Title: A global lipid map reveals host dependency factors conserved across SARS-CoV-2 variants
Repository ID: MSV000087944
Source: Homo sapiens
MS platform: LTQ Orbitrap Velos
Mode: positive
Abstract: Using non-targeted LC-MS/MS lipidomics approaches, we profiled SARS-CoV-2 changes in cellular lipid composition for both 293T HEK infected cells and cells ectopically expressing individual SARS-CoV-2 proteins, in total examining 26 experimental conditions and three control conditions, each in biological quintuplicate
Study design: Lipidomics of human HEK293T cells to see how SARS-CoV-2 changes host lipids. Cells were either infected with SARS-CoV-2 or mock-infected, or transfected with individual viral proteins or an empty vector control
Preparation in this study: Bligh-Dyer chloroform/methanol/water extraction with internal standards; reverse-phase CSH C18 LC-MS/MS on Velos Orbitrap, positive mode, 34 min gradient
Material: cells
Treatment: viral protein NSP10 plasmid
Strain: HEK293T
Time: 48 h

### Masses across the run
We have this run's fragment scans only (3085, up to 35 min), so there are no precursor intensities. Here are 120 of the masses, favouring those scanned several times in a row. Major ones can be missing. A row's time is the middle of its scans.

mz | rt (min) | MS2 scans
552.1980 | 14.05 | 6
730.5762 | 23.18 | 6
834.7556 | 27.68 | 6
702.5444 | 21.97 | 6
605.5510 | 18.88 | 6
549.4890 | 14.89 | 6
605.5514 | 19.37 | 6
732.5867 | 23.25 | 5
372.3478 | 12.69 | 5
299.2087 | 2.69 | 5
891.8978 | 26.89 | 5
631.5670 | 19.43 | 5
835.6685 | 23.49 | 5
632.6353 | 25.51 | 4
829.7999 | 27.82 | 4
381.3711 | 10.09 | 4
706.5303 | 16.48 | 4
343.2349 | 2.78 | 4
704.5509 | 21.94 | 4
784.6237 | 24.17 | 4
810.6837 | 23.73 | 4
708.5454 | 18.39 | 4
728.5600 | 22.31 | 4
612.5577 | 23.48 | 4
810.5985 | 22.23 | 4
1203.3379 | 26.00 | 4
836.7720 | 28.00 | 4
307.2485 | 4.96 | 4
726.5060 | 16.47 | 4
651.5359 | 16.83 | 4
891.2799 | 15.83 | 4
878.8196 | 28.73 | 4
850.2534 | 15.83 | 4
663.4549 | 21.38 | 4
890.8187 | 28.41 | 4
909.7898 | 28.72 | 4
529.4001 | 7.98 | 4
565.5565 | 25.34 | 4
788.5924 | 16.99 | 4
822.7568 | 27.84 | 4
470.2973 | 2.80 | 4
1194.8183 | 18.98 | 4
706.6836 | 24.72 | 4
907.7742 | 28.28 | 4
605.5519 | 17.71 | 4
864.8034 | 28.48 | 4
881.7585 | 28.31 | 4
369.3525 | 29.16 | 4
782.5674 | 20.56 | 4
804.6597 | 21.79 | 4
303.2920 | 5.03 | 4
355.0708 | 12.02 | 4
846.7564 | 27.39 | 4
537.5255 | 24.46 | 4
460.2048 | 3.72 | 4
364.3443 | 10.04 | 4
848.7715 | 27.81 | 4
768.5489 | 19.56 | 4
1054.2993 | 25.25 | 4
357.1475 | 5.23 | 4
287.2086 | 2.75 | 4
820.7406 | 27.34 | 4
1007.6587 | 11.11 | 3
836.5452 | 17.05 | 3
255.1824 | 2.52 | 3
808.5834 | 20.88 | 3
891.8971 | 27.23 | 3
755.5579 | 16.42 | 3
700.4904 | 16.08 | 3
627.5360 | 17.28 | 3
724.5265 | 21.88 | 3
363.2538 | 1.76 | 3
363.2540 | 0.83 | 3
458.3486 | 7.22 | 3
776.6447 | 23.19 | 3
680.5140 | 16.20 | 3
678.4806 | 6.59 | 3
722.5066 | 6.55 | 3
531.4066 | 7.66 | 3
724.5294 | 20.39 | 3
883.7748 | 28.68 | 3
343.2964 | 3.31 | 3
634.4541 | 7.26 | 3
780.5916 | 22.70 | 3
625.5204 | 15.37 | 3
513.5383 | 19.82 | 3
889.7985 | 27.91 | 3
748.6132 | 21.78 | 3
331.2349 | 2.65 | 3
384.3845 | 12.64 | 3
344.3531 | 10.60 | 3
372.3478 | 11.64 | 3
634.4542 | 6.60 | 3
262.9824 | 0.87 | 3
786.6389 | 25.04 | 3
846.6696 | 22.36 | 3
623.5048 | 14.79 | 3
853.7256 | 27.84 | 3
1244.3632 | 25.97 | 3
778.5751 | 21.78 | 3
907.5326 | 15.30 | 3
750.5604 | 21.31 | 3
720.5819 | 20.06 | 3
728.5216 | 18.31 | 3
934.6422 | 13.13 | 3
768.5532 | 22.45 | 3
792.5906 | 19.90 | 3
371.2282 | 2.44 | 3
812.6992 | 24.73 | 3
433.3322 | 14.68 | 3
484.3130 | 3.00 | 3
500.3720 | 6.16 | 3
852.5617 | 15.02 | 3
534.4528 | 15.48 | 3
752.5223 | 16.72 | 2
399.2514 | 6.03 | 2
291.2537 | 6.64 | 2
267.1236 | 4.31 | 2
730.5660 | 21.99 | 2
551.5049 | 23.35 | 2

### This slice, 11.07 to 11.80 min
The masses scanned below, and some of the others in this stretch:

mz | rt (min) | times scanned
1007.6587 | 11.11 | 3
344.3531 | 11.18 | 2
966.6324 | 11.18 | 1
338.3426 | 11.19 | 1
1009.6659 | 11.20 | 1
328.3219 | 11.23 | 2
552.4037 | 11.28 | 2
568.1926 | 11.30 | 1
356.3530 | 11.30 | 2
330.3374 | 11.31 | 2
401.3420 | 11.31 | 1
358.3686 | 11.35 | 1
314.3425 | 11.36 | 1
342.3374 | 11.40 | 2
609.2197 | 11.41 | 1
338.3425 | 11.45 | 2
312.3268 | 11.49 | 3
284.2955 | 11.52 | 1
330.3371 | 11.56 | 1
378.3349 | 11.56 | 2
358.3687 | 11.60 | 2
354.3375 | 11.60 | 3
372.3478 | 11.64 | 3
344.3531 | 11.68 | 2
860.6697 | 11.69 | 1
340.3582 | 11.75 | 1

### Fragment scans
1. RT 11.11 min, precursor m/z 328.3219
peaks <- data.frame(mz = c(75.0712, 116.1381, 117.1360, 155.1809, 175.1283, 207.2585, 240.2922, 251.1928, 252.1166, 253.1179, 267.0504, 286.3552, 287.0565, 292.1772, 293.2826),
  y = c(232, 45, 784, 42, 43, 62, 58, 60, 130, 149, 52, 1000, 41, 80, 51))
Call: The ion is C20H42NO2+. A better scan would help confirm this. Some main peaks are unassigned, so the spectrum may be mixed.

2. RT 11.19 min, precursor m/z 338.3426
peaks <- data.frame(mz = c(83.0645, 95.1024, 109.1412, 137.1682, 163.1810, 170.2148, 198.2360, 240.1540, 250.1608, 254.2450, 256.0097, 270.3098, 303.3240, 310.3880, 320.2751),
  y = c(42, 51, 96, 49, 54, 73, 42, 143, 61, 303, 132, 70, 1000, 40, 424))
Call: Tentative composition C22H44NO+. A better scan would help confirm this. Some main peaks are unassigned, so the spectrum may be mixed.

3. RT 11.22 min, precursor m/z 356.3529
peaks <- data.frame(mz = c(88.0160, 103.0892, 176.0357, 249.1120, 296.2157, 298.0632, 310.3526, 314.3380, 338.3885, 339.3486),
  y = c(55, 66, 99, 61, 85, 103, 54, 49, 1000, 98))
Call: Tentative composition C22H46NO2+. Some main peaks are unassigned, so the spectrum may be mixed.

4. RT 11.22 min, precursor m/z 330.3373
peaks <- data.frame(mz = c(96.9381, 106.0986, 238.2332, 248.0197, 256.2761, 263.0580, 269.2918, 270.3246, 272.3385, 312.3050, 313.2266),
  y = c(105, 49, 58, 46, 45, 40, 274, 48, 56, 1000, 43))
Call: Tentative composition C20H44NO2+.

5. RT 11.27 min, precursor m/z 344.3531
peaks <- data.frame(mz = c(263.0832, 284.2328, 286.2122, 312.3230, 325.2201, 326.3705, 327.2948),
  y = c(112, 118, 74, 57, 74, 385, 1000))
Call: Tentative composition C21H46NO2+. A better scan would help confirm this. Some main peaks are unassigned, so the spectrum may be mixed.

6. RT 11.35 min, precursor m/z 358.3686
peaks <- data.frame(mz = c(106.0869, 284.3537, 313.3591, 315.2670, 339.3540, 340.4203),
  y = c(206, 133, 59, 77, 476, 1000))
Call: Tentative composition C22H48NO2+.

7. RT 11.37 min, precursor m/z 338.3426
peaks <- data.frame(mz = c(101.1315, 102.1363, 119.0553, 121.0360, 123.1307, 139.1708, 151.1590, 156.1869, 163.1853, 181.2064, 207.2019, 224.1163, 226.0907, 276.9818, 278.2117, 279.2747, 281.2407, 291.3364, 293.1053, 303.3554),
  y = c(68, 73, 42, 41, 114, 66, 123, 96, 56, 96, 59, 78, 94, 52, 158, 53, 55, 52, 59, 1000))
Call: Tentative composition C22H44NO+. A better scan would help confirm this. Some main peaks are unassigned, so the spectrum may be mixed.

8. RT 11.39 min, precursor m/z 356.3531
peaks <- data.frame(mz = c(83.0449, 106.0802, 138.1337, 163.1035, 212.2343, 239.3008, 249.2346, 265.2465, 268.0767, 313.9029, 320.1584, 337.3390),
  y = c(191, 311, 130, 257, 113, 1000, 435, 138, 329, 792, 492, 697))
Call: The ion is C22H46NO2+. Some main peaks are unassigned, so the spectrum may be mixed.

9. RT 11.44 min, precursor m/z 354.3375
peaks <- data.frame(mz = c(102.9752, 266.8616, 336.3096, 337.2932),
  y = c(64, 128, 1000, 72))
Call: Tentative composition C22H44NO2+. Some main peaks are unassigned, so the spectrum may be mixed.

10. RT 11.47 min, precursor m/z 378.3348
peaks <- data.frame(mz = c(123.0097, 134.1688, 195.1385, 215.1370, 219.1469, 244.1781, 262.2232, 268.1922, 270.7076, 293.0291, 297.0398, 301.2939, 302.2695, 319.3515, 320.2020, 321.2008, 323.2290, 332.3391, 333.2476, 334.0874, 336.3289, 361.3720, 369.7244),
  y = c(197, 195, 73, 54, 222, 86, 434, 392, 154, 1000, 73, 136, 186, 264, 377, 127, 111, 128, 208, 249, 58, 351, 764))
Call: Tentative composition C22H45NNaO2+. Another ion of the same compound would help confirm this. Some main peaks are unassigned, so the spectrum may be mixed.

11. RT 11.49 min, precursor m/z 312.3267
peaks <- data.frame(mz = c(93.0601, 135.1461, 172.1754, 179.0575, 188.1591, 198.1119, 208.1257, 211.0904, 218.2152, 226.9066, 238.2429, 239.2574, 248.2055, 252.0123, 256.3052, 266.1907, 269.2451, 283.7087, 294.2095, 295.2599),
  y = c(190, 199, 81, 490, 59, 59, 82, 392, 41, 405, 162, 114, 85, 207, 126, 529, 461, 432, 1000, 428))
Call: Tentative composition C20H42NO+. A better scan would help confirm this. Some main peaks are unassigned, so the spectrum may be mixed.

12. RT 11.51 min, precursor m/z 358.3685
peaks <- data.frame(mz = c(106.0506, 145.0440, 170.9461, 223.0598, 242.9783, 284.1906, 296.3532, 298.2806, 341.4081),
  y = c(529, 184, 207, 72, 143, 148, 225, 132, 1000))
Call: Tentative composition C22H48NO2+. Some main peaks are unassigned, so the spectrum may be mixed.

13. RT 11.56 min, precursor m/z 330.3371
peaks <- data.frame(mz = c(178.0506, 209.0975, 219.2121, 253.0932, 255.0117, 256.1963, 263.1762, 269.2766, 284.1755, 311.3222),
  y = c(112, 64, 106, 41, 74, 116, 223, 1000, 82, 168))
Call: Tentative composition C20H44NO2+. Some main peaks are unassigned, so the spectrum may be mixed.

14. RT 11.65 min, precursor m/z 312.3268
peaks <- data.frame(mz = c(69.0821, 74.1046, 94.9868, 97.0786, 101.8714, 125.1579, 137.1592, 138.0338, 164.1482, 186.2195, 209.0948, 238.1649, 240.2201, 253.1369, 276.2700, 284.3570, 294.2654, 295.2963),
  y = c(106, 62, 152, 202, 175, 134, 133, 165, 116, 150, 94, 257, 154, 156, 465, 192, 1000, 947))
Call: Tentative composition C20H42NO+. A better scan would help confirm this. Some main peaks are unassigned, so the spectrum may be mixed.

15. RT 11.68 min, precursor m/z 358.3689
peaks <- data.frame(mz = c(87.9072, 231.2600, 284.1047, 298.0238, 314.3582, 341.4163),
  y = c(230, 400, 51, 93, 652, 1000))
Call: Tentative composition C22H48NO2+.

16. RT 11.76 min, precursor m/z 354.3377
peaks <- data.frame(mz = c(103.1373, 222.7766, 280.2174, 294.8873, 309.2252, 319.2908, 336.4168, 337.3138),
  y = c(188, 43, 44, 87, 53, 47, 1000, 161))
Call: Tentative composition C22H44NO2+. Some main peaks are unassigned, so the spectrum may be mixed.

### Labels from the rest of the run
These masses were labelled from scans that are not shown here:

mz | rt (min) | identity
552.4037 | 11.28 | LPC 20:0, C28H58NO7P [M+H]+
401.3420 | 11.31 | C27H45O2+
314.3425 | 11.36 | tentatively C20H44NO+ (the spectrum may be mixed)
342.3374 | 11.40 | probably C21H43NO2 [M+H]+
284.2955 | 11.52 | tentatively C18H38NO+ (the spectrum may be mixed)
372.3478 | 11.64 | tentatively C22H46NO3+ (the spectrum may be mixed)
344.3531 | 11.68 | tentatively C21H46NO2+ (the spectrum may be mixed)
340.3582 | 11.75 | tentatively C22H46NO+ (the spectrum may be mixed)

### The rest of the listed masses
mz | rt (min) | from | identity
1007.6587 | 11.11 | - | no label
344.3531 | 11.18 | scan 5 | tentatively C21H46NO2+ (the spectrum may be mixed)
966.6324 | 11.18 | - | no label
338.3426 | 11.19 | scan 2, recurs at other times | tentatively C22H44NO+ (the spectrum may be mixed) (perhaps background, or a peak's tail)
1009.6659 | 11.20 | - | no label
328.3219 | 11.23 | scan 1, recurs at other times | probably C20H42NO2+ (the spectrum may be mixed) (perhaps background, or a peak's tail)
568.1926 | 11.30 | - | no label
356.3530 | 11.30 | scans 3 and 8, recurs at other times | tentatively C22H46NO2+ (the spectrum may be mixed) (perhaps background, or a peak's tail)
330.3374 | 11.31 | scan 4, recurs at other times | tentatively C20H44NO2+ (perhaps background, or a peak's tail)
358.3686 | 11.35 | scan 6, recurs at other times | tentatively C22H48NO2+ (perhaps background, or a peak's tail)
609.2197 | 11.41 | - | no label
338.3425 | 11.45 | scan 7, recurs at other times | tentatively C22H44NO+ (the spectrum may be mixed) (perhaps background, or a peak's tail)
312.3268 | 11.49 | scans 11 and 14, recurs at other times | tentatively C20H42NO+ (the spectrum may be mixed) (perhaps background, or a peak's tail)
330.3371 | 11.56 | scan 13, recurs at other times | tentatively C20H44NO2+ (the spectrum may be mixed) (perhaps background, or a peak's tail)
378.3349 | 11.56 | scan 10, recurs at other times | tentatively C22H45NNaO2+ (the spectrum may be mixed) (perhaps background, or a peak's tail)
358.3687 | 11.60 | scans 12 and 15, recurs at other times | tentatively C22H48NO2+ (the spectrum may be mixed) (perhaps background, or a peak's tail)
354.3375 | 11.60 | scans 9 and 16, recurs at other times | tentatively C22H44NO2+ (the spectrum may be mixed) (perhaps background, or a peak's tail)
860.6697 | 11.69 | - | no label